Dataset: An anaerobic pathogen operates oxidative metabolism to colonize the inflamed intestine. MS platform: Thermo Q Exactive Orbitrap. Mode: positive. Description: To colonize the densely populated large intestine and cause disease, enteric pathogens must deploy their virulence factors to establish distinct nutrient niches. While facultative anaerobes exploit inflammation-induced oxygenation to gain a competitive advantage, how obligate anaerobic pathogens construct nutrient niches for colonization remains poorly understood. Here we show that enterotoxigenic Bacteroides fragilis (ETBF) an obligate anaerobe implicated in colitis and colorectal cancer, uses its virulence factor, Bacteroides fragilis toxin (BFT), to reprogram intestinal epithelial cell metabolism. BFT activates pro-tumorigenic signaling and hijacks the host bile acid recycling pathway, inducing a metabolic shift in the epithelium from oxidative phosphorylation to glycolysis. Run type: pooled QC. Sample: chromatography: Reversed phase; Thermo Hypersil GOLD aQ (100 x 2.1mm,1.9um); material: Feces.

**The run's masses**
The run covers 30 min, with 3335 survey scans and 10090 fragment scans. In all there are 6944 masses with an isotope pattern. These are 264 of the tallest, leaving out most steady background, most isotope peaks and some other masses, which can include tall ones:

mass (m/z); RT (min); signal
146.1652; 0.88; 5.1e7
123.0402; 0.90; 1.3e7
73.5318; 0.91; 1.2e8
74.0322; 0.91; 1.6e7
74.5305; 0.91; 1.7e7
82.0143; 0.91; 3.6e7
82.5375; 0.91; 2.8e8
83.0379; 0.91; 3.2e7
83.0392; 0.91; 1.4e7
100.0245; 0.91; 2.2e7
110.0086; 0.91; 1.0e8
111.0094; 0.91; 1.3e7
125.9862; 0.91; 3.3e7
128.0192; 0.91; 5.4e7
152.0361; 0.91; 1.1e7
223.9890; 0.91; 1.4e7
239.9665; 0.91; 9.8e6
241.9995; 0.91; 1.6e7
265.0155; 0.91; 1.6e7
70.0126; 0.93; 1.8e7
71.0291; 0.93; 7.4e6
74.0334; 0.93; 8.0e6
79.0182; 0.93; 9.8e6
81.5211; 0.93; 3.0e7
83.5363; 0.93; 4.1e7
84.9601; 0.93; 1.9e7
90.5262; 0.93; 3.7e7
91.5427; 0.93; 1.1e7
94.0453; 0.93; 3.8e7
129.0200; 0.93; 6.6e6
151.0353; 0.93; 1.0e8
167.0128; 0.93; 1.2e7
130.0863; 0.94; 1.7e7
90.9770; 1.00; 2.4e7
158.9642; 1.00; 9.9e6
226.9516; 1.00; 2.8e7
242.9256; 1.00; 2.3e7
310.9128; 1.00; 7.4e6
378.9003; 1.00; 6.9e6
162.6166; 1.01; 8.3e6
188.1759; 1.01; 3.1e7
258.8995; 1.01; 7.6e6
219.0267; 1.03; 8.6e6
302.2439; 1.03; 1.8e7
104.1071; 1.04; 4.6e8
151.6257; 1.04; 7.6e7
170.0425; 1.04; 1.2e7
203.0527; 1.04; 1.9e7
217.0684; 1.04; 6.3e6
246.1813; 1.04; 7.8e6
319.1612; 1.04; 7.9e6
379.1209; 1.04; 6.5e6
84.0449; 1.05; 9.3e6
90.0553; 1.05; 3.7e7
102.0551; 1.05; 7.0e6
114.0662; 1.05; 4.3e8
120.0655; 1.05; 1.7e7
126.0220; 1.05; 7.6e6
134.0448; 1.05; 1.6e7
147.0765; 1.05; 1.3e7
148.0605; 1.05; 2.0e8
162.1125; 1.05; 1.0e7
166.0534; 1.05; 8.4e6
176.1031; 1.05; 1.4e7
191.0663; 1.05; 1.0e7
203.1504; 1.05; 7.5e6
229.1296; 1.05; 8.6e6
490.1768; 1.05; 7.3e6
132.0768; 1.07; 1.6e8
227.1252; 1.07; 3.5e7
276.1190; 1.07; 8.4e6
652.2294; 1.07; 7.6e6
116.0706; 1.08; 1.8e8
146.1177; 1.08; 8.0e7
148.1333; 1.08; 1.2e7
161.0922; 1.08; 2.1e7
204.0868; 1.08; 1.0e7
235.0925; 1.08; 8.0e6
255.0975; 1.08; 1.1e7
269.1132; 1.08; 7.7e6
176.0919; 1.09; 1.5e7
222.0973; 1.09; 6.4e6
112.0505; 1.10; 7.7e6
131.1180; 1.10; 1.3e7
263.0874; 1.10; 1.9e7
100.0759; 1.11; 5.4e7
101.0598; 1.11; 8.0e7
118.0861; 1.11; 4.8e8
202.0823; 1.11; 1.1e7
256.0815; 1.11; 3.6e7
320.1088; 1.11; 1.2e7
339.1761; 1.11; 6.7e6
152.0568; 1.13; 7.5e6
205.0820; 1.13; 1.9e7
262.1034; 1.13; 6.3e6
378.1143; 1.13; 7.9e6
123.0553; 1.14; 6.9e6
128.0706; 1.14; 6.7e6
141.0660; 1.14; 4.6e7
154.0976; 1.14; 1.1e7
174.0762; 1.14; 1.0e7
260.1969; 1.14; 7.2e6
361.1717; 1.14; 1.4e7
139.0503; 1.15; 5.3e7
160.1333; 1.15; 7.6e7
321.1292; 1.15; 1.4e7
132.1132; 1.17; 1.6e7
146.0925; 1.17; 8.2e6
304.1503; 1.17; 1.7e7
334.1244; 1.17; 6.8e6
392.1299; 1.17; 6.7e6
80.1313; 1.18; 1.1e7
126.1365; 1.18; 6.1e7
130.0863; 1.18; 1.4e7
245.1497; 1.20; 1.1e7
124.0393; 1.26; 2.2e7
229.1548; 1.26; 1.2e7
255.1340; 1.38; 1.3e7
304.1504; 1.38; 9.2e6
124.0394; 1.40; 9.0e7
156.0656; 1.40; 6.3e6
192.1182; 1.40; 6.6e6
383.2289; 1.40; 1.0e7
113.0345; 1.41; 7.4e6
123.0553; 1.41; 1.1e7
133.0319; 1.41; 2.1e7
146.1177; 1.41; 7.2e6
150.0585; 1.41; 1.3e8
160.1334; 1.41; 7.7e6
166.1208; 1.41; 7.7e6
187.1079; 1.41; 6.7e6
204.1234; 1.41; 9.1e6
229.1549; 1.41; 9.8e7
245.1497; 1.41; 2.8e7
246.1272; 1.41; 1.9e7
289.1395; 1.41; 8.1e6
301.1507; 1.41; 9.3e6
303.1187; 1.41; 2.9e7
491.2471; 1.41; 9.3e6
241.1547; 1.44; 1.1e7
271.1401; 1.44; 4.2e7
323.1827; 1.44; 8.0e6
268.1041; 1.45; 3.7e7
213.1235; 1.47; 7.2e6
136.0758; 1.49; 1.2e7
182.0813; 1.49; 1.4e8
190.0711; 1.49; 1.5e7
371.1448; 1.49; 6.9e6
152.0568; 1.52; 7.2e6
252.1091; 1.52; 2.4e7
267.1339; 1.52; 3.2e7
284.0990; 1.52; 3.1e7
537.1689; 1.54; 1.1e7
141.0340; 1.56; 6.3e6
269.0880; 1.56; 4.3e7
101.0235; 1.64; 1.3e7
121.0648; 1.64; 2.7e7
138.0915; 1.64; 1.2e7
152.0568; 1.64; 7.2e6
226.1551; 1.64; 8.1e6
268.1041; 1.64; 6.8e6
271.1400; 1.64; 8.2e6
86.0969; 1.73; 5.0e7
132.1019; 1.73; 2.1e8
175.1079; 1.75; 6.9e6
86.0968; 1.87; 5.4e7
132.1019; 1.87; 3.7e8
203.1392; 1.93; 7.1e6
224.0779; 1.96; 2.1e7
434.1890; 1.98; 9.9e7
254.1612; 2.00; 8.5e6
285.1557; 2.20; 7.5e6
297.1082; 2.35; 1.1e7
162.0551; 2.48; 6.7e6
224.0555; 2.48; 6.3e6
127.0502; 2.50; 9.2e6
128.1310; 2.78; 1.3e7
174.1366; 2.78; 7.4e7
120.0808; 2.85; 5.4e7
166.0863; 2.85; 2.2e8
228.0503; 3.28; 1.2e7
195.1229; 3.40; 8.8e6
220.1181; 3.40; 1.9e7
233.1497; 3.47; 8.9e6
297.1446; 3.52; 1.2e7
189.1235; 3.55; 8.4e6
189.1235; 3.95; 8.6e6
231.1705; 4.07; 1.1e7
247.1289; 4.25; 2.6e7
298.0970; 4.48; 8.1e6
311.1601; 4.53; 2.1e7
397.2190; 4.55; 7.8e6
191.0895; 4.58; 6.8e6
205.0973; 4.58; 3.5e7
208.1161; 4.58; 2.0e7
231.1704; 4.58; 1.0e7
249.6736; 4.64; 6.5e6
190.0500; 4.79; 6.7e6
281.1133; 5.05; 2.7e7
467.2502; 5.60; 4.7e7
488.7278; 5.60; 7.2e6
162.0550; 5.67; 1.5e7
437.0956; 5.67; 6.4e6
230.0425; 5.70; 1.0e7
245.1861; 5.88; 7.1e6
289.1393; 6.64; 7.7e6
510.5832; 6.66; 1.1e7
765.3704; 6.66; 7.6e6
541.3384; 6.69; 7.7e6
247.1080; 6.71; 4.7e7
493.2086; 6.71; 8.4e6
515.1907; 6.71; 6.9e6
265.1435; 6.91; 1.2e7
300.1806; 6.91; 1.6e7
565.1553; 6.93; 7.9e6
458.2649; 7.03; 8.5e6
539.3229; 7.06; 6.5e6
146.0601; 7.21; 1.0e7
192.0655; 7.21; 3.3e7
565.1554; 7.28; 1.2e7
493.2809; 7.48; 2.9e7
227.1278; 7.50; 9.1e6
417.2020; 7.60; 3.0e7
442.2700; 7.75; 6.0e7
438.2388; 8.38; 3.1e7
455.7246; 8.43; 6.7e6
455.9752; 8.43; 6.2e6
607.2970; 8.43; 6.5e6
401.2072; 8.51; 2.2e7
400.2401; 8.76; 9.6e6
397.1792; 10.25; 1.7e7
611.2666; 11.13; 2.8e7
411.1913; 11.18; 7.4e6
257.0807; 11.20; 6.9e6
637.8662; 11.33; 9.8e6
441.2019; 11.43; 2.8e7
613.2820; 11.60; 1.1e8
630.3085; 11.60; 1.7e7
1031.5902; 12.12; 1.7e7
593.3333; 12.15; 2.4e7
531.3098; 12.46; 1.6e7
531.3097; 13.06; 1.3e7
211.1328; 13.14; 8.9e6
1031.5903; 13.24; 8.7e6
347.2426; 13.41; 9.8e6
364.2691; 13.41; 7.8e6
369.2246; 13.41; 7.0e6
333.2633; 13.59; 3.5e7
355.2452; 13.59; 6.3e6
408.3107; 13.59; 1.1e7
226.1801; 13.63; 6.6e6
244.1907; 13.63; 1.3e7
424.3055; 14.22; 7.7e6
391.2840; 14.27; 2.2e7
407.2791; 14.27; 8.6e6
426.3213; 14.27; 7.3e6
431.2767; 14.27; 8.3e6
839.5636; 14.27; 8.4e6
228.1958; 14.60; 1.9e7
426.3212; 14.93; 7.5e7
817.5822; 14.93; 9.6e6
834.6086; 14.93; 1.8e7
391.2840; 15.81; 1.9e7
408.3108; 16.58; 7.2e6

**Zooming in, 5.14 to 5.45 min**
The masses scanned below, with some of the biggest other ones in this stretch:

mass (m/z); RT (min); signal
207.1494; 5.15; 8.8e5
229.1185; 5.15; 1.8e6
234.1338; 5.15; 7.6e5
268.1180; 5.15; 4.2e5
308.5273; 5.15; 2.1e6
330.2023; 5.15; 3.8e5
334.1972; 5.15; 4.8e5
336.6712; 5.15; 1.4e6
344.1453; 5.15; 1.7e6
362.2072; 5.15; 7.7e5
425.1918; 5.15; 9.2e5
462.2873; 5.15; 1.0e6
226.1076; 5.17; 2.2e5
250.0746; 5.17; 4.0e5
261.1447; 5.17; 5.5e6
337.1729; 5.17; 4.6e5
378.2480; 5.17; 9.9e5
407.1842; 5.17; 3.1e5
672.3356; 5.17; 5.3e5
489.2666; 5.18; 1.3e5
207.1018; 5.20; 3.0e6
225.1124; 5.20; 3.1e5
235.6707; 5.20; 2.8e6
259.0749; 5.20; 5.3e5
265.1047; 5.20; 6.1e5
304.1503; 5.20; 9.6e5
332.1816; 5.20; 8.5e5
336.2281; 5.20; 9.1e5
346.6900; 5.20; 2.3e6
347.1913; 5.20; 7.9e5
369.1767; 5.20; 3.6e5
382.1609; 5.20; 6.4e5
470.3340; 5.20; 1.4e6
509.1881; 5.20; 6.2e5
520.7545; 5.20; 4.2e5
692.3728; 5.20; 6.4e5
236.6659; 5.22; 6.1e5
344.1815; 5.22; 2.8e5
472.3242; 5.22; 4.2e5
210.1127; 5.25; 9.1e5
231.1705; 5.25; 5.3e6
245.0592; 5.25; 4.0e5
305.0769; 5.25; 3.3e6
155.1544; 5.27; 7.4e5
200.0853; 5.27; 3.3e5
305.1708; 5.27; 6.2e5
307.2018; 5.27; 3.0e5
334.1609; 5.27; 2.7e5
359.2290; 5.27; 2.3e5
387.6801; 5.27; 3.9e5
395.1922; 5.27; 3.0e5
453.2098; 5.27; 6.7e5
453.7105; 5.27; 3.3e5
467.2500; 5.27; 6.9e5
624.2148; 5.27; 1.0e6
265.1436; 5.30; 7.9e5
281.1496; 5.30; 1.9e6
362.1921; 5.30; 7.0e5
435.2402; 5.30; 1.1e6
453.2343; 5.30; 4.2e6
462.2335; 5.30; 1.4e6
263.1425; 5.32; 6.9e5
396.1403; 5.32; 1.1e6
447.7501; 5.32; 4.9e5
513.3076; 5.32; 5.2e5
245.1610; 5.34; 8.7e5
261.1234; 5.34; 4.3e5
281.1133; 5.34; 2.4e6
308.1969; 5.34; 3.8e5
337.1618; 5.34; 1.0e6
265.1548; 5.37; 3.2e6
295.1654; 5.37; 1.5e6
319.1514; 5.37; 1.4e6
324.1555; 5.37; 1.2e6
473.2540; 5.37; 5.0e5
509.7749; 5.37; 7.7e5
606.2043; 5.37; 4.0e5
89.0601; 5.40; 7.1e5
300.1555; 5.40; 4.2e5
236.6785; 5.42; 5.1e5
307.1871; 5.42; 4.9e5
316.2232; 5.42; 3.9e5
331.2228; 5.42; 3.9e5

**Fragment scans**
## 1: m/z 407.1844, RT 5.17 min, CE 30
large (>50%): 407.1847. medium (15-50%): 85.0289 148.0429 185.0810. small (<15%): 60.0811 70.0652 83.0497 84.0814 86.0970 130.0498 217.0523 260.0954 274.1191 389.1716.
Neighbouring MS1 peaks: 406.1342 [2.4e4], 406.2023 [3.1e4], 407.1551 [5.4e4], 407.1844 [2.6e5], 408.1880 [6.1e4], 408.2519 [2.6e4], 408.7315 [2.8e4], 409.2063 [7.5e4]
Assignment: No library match. Formula candidates: C17H31N2O7S+, score 0.30. Low-mass fragments fit 86.0970 C5H12N+, 85.0289 C4H5O2+, 84.0814 C5H10N+, 70.0652 C4H8N+, 60.0811 C3H10N+. Often a marker: 86.0970 (leucine or isoleucine immonium), 85.0289 (the acylcarnitine marker), 84.0814 (lysine or pipecolate immonium); isomers are possible.

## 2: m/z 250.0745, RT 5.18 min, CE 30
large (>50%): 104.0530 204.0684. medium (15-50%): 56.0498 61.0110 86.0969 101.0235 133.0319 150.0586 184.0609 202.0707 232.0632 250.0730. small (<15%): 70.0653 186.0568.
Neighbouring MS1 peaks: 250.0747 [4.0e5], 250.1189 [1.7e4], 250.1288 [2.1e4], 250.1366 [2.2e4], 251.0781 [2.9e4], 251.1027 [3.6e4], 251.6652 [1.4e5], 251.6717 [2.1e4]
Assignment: [M+H]+ of C9H15NO5S, probably N-succinyl methionine, CSCCC(NC(=O)CCC(=O)O)C(=O)O. (p = 0.74).
Possible structures for C9H15NO5S [M+H]+ (probability): N-succinyl methionine, CSCCC(NC(=O)CCC(=O)O)C(=O)O, p=74%; something else, p=26%

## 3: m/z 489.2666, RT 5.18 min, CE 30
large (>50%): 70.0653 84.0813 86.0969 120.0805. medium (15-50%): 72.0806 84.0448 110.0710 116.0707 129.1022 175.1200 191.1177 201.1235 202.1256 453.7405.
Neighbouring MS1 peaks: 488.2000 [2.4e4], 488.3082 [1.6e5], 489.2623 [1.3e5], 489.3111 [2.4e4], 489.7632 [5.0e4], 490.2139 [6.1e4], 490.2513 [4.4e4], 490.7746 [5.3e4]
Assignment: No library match. No confident formula. Low-mass fragments fit 120.0805 C8H10N+, 86.0969 C5H12N+, 84.0813 C5H10N+, 72.0806 C4H10N+, 70.0653 C4H8N+. Often a marker: 120.0805 (phenylalanine immonium), 86.0969 (leucine or isoleucine immonium), 84.0813 (lysine or pipecolate immonium); isomers are possible.

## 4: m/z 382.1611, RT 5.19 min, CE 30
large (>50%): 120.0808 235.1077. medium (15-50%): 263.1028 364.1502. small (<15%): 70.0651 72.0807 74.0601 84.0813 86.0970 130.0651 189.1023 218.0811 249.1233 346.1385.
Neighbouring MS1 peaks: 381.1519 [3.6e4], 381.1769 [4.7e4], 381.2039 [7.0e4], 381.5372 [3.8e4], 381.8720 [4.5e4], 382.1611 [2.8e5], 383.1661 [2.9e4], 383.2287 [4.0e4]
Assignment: [M+H]+ of C17H23N3O7; probably Asp-Phe-Thr, CC(O)C(NC(=O)C(Cc1ccccc1)NC(=O)C(N)CC(=O)O)C(=O)O or a near isomer. (p = 0.74)

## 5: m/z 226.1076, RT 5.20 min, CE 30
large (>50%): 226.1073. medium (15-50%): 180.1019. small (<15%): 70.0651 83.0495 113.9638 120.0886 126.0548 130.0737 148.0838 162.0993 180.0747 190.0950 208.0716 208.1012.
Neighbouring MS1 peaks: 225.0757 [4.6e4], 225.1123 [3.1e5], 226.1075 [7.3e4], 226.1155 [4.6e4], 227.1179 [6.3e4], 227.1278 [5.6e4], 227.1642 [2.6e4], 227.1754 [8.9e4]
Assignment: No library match. No confident formula. Mass differences fit CH2O2 to 180.1019. Low-mass fragments fit 126.0548 C6H8NO2+, 83.0495 C5H7O+, 70.0651 C4H8N+.

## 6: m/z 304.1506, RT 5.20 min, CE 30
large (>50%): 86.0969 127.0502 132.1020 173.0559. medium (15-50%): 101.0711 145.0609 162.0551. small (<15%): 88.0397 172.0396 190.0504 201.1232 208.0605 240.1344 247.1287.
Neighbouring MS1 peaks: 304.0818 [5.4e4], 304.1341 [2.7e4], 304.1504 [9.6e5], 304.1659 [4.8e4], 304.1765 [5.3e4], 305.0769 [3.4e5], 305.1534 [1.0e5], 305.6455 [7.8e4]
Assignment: Likely formula C12H21N3O6 ([M+H]+, ion C12H22N3O6+). (p = 0.96).
Possible structures for C12H21N3O6 [M+H]+ (probability): Gly-Asp-Leu, CC(C)CC(NC(=O)C(CC(=O)O)NC(=O)CN)C(=O)O, p=11%; Gly-Asp-Ile, CCC(C)C(NC(=O)C(CC(=O)O)NC(=O)CN)C(=O)O, p=11%; something else, p=78%

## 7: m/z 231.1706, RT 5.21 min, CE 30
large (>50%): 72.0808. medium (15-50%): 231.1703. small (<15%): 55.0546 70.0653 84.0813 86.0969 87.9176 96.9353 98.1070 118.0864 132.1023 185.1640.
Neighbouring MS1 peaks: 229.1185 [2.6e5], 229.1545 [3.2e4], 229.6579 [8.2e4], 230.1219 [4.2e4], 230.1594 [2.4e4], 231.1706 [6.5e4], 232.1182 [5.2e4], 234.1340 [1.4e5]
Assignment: Assigned product ions: 132.1023 C6H14NO2+, 86.0969 C5H12N+, 72.0808 C4H10N+, 55.0546 C4H7+. Likely formula C11H22N2O3 ([M+H]+, ion C11H23N2O3+). (p = 1.00).
Possible structures for C11H22N2O3 [M+H]+ (probability): Valylleucine, CC(C)CC(NC(=O)C(N)C(C)C)C(=O)O, p=8%; ValylIsoleucine, CCC(C)C(NC(=O)C(N)C(C)C)C(=O)O, p=5%; something else, p=87%

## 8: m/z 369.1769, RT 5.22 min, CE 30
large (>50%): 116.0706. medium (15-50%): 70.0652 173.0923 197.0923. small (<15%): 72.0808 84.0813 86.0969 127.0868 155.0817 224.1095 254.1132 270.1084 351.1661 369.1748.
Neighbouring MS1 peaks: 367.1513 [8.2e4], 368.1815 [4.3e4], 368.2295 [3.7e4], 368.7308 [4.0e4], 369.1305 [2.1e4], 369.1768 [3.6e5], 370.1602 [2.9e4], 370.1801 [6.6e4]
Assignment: Fragments: 254.1132 C11H16N3O4+, 197.0923 C9H13N2O3+, 173.0923 C7H13N2O3+, 116.0706 C5H10NO2+, 72.0808 C4H10N+, 70.0652 C4H8N+. Likely formula C16H24N4O6 ([M+H]+, ion C16H25N4O6+). (p = 0.84)

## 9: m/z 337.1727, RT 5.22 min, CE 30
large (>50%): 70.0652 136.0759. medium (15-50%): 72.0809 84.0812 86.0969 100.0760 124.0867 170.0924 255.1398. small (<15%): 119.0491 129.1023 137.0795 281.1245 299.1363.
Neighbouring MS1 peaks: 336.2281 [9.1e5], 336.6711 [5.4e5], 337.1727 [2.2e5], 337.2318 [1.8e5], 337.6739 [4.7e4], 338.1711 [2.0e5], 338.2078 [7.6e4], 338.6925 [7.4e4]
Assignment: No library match. No confident formula. Low-mass fragments fit 170.0924 C7H12N3O2+, 136.0759 C8H10NO+, 84.0812 C5H10N+, 72.0809 C4H10N+, 70.0652 C4H8N+. Often a marker: 136.0759 (tyrosine immonium), 84.0812 (lysine or pipecolate immonium), 70.0652 (proline immonium); isomers are possible. The spectrum may be mixed.

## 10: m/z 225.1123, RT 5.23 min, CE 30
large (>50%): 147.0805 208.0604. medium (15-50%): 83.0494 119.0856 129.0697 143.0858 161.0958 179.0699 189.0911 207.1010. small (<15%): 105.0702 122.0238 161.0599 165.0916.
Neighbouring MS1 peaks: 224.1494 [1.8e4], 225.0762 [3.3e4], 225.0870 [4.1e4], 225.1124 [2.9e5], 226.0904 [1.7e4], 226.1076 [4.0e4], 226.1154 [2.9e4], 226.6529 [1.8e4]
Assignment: Likely formula C12H16O4 ([M+H]+, ion C12H17O4+). (p = 0.85)

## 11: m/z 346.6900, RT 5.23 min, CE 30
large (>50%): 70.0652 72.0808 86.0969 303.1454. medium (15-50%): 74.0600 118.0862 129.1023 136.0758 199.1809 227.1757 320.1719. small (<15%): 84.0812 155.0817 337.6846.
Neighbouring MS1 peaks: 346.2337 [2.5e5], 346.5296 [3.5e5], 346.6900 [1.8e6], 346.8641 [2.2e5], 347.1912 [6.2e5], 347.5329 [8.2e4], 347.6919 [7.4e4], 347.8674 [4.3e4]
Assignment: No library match. No confident formula. Low-mass fragments fit 136.0758 C8H10NO+, 118.0862 C5H12NO2+, 86.0969 C5H12N+, 72.0808 C4H10N+, 70.0652 C4H8N+. Often a marker: 136.0758 (tyrosine immonium), 86.0969 (leucine or isoleucine immonium), 70.0652 (proline immonium); isomers are possible.

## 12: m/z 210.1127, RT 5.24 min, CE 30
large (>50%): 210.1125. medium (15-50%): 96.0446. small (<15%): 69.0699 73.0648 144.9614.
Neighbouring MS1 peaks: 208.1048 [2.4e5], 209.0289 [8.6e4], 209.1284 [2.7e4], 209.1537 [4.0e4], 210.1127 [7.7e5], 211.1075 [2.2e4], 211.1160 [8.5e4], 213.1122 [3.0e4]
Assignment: Tentative composition C11H16NO3+. (p = 0.58).
Possible structures for C11H15NO3 [M+H]+ (probability): 6-(4-oxo-1-pyridinyl)hexanoic acid, O=C(O)CCCCCn1ccc(=O)cc1, p=11%; 6-pyridin-3-yloxyhexanoic acid, O=C(O)CCCCCOc1cccnc1, p=5%; something else, p=84%

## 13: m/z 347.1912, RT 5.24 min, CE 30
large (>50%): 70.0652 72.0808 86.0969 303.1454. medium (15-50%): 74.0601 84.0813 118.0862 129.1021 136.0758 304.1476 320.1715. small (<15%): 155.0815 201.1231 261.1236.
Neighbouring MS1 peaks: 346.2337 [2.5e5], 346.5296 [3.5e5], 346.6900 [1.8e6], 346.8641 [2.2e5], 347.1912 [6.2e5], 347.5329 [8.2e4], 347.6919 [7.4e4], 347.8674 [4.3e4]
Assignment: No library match. No confident formula. Low-mass fragments fit 136.0758 C8H10NO+, 118.0862 C5H12NO2+, 86.0969 C5H12N+, 72.0808 C4H10N+, 70.0652 C4H8N+. Often a marker: 136.0758 (tyrosine immonium), 86.0969 (leucine or isoleucine immonium), 70.0652 (proline immonium); isomers are possible. The spectrum may be mixed.

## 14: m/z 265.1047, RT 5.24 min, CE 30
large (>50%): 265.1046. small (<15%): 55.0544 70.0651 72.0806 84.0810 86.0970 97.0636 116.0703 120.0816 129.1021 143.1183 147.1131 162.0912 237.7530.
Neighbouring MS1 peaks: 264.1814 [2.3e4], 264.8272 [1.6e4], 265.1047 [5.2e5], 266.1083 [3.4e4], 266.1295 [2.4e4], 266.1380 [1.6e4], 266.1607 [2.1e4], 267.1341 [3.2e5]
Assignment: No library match. No confident formula. Low-mass fragments fit 116.0703 C5H10NO2+, 86.0970 C5H12N+, 84.0810 C5H10N+, 72.0806 C4H10N+, 70.0651 C4H8N+. Often a marker: 86.0970 (leucine or isoleucine immonium), 84.0810 (lysine or pipecolate immonium), 70.0651 (proline immonium); isomers are possible.

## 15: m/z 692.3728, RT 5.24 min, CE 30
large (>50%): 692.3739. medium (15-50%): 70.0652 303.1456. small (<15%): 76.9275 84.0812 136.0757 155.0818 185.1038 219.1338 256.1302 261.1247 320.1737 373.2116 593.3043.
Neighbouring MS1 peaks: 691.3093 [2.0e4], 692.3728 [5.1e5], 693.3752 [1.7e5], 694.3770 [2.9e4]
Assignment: Fragments: 303.1456 C15H19N4O3+, 155.0818 C7H11N2O2+, 136.0757 C8H10NO+, 70.0652 C4H8N+. Likely formula C31H49N9O9 ([M+H]+, ion C31H50N9O9+). (p = 0.87).
Possible structures for C31H49N9O9 [M+H]+ (probability): CC(C)C(NC(=O)C(NC(=O)CNC(=O)C1CCCN1C(=O)C(CCCNC(=N)N)NC(=O)C(N)Cc1ccc(O)cc1)C(C)O)C(=O)O (in silico), p=14%; something else, p=86%

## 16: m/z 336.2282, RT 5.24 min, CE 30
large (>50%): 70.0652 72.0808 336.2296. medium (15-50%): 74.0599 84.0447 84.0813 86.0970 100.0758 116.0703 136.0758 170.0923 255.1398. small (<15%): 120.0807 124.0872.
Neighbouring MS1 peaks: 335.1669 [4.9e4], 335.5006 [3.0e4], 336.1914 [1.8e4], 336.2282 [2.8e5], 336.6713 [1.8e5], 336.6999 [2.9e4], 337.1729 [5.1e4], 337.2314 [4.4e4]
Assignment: Fragments: 136.0758 C8H10NO+, 100.0758 C5H10NO+, 86.0970 C5H12N+, 84.0813 C5H10N+, 72.0808 C4H10N+, 70.0652 C4H8N+. Likely formula C18H29N3O3 ([M+H]+, ion C18H30N3O3+). (p = 0.84)

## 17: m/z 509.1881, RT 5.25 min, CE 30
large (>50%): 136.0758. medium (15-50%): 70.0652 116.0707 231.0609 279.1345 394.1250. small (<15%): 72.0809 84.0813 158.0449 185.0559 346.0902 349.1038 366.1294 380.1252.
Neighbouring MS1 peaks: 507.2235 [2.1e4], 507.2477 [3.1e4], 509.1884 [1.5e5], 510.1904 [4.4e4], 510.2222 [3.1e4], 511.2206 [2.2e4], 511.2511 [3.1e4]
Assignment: Fragments: 394.1250 C17H20N3O8+, 136.0758 C8H10NO+, 116.0707 C5H10NO2+. Likely formula C22H28N4O10 ([M+H]+, ion C22H29N4O10+). (p = 0.98).
Possible structures for C22H28N4O10 [M+H]+ (probability): NC(CC(=O)O)C(=O)NC(CC(=O)O)C(=O)NC(Cc1ccc(O)cc1)C(=O)N1CCCC1C(=O)O (in silico), p=22%; something else, p=78%

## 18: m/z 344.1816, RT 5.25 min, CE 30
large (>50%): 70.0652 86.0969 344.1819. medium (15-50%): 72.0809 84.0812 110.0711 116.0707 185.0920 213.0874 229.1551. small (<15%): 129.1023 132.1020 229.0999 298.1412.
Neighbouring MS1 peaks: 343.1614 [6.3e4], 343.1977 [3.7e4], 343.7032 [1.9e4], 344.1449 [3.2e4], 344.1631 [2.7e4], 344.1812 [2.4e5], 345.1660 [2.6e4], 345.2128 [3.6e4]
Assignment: Tentatively Asp-Pro-Ile, CCC(C)C(NC(=O)C1CCCN1C(=O)C(N)CC(=O)O)C(=O)O or a related isomer (C15H25N3O6, [M+H]+). (p = 0.52).
Possible structures for C15H25N3O6 [M+H]+ (probability): Asp-Pro-Ile, CCC(C)C(NC(=O)C1CCCN1C(=O)C(N)CC(=O)O)C(=O)O, p=24%; Asp-Pro-Leu, CC(C)CC(NC(=O)C1CCCN1C(=O)C(N)CC(=O)O)C(=O)O, p=16%; something else, p=60%

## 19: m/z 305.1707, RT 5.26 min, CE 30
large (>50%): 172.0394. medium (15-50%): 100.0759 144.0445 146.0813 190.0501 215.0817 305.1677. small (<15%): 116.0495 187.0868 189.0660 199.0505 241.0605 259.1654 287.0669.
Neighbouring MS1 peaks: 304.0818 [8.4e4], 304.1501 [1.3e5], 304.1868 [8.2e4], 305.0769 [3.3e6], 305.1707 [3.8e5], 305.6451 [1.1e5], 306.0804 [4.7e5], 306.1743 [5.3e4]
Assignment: Tentative composition C13H25N2O6+. A better scan would help confirm this. The spectrum may be mixed.

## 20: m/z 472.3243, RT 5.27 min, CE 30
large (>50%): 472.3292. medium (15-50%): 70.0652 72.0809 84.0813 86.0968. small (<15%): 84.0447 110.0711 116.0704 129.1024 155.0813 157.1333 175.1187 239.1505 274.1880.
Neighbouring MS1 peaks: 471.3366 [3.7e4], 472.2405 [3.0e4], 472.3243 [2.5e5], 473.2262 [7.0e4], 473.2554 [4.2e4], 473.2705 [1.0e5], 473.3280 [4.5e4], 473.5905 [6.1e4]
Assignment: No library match. No confident formula. Low-mass fragments fit 116.0704 C5H10NO2+, 86.0968 C5H12N+, 84.0813 C5H10N+, 72.0809 C4H10N+, 70.0652 C4H8N+. Often a marker: 86.0968 (leucine or isoleucine immonium), 84.0813 (lysine or pipecolate immonium), 70.0652 (proline immonium); isomers are possible.

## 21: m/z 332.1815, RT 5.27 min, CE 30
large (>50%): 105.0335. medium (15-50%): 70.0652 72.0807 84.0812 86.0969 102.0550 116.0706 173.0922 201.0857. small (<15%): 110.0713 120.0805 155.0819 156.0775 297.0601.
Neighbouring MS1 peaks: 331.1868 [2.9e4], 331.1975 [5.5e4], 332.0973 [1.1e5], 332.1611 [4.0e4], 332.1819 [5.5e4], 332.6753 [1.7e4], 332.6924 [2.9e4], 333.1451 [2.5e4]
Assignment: Tentative composition C14H26N3O6+. A better scan would help confirm this. (p = 0.85) The spectrum may be mixed.
Possible structures for C14H25N3O6 [M+H]+ (probability): Ile-Glu-Ala, CCC(C)C(N)C(=O)NC(CCC(=O)O)C(=O)NC(C)C(=O)O, p=6%; Ala-Glu-Ile, CCC(C)C(NC(=O)C(CCC(=O)O)NC(=O)C(C)N)C(=O)O, p=5%; something else, p=89%

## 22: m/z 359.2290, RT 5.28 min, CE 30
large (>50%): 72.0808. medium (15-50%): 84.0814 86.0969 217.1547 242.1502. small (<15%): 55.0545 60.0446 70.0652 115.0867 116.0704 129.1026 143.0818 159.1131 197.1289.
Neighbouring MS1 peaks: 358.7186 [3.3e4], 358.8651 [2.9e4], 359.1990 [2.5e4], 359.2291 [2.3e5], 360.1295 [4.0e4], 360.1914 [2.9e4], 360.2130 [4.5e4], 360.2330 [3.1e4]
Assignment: Likely formula C16H30N4O5 ([M+H]+, ion C16H31N4O5+). (p = 0.80).
Possible structures for C16H30N4O5 [M+H]+ (probability): Ile-Val-Gln, CCC(C)C(N)C(=O)NC(C(=O)NC(CCC(N)=O)C(=O)O)C(C)C, p=4%; CC(NC(=O)C(C)NC(=O)C(N)C(C)C)C(=O)NC(C(=O)O)C(C)C (in silico), p=4%; CC(N)C(=O)NC(C)C(=O)NC(C(=O)NC(C(=O)O)C(C)C)C(C)C (in silico), p=3%; something else, p=89%

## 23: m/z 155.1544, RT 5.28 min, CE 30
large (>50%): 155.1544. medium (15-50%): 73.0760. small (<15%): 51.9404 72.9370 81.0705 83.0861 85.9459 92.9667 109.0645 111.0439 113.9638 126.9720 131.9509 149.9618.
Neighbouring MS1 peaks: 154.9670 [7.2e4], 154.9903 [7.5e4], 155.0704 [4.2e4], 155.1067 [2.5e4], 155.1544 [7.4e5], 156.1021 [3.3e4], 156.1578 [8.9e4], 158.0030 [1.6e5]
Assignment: Assigned product ions: 83.0861 C6H11+, 81.0705 C6H9+, 73.0760 C3H9N2+. Tentative composition C9H19N2+. (p = 0.63)

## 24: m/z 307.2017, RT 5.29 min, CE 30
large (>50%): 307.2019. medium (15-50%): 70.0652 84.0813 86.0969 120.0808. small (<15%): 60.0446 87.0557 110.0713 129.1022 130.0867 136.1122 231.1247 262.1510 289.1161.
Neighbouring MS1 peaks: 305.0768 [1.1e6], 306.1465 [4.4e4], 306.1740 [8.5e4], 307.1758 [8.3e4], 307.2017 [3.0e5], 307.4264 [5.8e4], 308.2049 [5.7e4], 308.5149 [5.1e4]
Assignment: Likely formula C17H26N2O3 ([M+H]+, ion C17H27N2O3+). (p = 0.71).
Possible structures for C17H26N2O3 [M+H]+ (probability): CC(=O)NC(CCCCNCCCc1ccccc1)C(=O)O (in silico), p=9%; 2-amino-6-[4-(4-methylphenyl)butanoylamino]hexanoic acid, Cc1ccc(CCCC(=O)NCCCCC(N)C(=O)O)cc1, p=4%; something else, p=87%

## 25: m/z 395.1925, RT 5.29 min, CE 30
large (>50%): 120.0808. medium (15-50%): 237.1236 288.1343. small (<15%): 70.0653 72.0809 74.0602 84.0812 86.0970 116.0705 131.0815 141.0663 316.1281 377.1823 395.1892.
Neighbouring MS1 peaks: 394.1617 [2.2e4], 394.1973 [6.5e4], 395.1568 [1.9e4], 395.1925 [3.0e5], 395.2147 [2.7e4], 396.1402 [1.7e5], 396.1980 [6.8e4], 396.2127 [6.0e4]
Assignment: Tentative composition C18H27N4O6+. This spectrum alone may not be enough to confirm it. (p = 0.76).
Possible structures for C18H26N4O6 [M+H]+ (probability): CC(N)C(=O)NC(C)C(=O)NC(C)C(=O)NC(Cc1ccc(O)cc1)C(=O)O, p=47%; something else, p=53%

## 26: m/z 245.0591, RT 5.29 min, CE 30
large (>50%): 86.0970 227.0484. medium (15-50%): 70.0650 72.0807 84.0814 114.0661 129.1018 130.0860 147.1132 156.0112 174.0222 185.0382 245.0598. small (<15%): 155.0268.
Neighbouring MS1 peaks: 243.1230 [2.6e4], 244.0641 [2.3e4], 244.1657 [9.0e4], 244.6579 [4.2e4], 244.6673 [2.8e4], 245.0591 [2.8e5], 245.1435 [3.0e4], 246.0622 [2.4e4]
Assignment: Fragments: 227.0484 C9H11N2O3S+, 185.0382 C7H9N2O2S+, 84.0814 C5H10N+. Likely formula C9H12N2O4S ([M+H]+, ion C9H13N2O4S+). (p = 0.96)

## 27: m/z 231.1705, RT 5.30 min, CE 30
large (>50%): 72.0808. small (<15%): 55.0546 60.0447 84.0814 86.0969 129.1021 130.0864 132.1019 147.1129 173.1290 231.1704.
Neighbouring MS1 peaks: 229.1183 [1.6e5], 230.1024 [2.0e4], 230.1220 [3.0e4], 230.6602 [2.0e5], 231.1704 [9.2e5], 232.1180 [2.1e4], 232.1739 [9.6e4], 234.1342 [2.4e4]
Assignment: Likely formula C11H22N2O3 ([M+H]+, ion C11H23N2O3+). (p = 1.00).
Possible structures for C11H22N2O3 [M+H]+ (probability): Valylleucine, CC(C)CC(NC(=O)C(N)C(C)C)C(=O)O, p=7%; ValylIsoleucine, CCC(C)C(NC(=O)C(N)C(C)C)C(=O)O, p=4%; something else, p=89%

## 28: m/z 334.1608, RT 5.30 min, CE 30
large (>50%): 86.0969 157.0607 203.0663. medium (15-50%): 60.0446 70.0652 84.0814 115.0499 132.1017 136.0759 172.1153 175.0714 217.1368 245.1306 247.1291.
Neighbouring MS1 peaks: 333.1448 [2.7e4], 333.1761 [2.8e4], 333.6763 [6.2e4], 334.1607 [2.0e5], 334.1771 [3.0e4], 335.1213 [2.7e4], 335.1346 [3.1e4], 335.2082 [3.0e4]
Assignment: Tentatively Ser-Asp-Leu, CC(C)CC(NC(=O)C(CC(=O)O)NC(=O)C(N)CO)C(=O)O or a related isomer (C13H23N3O7, [M+H]+). (p = 0.51).
Possible structures for C13H23N3O7 [M+H]+ (probability): Ser-Asp-Leu, CC(C)CC(NC(=O)C(CC(=O)O)NC(=O)C(N)CO)C(=O)O, p=22%; Ser-Asp-Ile, CCC(C)C(NC(=O)C(CC(=O)O)NC(=O)C(N)CO)C(=O)O, p=8%; something else, p=70%

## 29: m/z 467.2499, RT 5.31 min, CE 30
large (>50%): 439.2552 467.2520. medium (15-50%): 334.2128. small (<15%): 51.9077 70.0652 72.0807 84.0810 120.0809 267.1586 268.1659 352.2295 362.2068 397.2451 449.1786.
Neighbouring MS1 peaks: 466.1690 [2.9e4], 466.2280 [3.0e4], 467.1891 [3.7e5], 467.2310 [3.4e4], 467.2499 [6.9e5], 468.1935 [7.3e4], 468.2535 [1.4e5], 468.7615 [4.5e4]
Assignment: Tentative composition C22H35N4O7+. (p = 0.76)

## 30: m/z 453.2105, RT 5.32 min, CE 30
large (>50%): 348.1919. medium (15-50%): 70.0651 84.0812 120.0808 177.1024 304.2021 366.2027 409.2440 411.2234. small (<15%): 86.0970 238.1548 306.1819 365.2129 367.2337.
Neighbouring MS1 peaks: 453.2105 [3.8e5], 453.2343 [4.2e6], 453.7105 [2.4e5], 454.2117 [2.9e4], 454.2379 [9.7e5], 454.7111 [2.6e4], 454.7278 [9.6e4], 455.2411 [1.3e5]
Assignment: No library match. No confident formula. Low-mass fragments fit 120.0808 C8H10N+, 86.0970 C5H12N+, 84.0812 C5H10N+, 70.0651 C4H8N+. Often a marker: 120.0808 (phenylalanine immonium), 84.0812 (lysine or pipecolate immonium), 70.0651 (proline immonium); isomers are possible. The spectrum may be mixed.

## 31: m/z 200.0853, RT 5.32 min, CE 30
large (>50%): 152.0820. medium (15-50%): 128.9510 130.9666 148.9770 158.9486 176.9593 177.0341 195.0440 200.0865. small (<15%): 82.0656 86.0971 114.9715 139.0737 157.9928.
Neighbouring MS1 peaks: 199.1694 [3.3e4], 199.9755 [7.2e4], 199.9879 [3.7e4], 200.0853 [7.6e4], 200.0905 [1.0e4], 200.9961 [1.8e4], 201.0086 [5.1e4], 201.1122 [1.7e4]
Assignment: Likely iron adduct ion: FeC9H20O+. (p = 0.68) The spectrum may be mixed.

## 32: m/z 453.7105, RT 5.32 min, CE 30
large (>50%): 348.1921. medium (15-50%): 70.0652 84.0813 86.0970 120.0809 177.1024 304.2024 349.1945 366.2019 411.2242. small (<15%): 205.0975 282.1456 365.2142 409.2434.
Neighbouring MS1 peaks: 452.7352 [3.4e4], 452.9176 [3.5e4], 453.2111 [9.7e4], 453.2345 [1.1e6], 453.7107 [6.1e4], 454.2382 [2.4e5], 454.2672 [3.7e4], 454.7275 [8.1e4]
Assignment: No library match. No confident formula. Low-mass fragments fit 120.0809 C8H10N+, 86.0970 C5H12N+, 84.0813 C5H10N+, 70.0652 C4H8N+. Often a marker: 120.0809 (phenylalanine immonium), 86.0970 (leucine or isoleucine immonium), 84.0813 (lysine or pipecolate immonium); isomers are possible. The spectrum may be mixed.

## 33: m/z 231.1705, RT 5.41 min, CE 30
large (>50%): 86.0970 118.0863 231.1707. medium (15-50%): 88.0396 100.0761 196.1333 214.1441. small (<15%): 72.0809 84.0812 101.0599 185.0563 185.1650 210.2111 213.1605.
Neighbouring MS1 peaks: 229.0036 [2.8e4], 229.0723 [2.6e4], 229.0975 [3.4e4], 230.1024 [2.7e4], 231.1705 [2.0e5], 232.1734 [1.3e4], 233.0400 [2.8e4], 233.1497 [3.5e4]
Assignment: Likely formula C11H22N2O3 ([M+H]+, ion C11H23N2O3+). (p = 0.97) Class: Carboxylic acids and derivatives.

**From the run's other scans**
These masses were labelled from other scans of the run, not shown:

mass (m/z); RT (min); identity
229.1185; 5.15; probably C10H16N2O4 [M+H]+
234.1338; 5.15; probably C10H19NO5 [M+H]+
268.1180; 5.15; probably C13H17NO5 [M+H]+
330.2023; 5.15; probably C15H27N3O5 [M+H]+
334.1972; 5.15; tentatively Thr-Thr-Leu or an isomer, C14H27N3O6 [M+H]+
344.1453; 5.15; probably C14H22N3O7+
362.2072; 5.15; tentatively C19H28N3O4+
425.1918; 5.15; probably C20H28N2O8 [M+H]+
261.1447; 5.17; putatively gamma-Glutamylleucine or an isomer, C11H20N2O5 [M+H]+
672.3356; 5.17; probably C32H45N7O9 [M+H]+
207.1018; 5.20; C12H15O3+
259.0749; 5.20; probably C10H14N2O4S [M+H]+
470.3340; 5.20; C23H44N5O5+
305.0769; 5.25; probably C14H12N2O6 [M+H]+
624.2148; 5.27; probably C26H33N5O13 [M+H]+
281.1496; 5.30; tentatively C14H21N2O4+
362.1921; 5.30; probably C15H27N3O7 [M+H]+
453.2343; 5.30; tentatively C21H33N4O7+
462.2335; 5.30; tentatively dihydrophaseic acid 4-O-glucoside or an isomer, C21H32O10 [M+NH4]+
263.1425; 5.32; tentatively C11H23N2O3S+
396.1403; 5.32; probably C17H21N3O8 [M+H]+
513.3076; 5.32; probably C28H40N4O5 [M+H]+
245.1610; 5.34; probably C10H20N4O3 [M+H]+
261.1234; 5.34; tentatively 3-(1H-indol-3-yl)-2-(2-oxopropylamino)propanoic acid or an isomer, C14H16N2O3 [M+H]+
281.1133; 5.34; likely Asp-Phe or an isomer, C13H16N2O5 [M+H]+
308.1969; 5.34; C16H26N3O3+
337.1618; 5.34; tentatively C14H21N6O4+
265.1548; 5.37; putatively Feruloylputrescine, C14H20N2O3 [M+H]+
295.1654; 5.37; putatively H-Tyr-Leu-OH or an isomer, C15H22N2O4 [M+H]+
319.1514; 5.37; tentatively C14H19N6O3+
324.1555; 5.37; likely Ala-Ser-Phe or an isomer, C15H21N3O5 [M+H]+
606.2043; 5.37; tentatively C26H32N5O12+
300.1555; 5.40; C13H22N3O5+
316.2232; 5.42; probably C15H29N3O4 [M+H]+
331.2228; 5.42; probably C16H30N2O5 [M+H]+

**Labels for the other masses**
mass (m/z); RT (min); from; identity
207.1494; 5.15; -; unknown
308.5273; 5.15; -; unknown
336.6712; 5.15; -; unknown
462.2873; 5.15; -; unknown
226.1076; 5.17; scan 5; unknown
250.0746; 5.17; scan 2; likely N-succinyl methionine, C9H15NO5S [M+H]+
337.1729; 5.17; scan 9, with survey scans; probably an isotope peak of 336.6712
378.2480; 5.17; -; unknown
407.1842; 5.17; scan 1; unknown
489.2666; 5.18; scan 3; unknown
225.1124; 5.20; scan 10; probably C12H16O4 [M+H]+
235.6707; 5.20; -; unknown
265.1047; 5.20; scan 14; unknown
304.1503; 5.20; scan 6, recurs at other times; probably C12H21N3O6 [M+H]+ (perhaps background, or a peak's tail)
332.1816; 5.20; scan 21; tentatively C14H26N3O6+ (the spectrum may be mixed)
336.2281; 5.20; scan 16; probably C18H29N3O3 [M+H]+
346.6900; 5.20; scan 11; unknown
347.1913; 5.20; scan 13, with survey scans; probably an isotope peak of 346.6900
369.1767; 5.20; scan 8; probably C16H24N4O6 [M+H]+
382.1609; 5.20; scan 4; likely Asp-Phe-Thr or an isomer, C17H23N3O7 [M+H]+
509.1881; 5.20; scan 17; probably C22H28N4O10 [M+H]+
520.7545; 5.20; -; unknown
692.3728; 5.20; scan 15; probably C31H49N9O9 [M+H]+
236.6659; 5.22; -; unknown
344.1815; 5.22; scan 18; tentatively Asp-Pro-Ile or an isomer, C15H25N3O6 [M+H]+
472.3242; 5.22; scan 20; unknown
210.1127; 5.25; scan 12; tentatively C11H16NO3+
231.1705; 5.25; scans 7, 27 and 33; probably C11H22N2O3 [M+H]+
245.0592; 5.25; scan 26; probably C9H12N2O4S [M+H]+
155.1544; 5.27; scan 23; tentatively C9H19N2+
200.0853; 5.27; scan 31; probably an iron adduct ion
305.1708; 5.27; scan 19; tentatively C13H25N2O6+ (the spectrum may be mixed)
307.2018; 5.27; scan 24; probably C17H26N2O3 [M+H]+
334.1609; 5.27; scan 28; tentatively Ser-Asp-Leu or an isomer, C13H23N3O7 [M+H]+
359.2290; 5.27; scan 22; probably C16H30N4O5 [M+H]+
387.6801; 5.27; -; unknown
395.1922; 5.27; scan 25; tentatively C18H27N4O6+
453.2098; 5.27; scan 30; unknown
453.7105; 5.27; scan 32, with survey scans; probably an isotope peak of 453.2098
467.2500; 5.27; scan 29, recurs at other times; tentatively C22H35N4O7+ (perhaps background, or a peak's tail)
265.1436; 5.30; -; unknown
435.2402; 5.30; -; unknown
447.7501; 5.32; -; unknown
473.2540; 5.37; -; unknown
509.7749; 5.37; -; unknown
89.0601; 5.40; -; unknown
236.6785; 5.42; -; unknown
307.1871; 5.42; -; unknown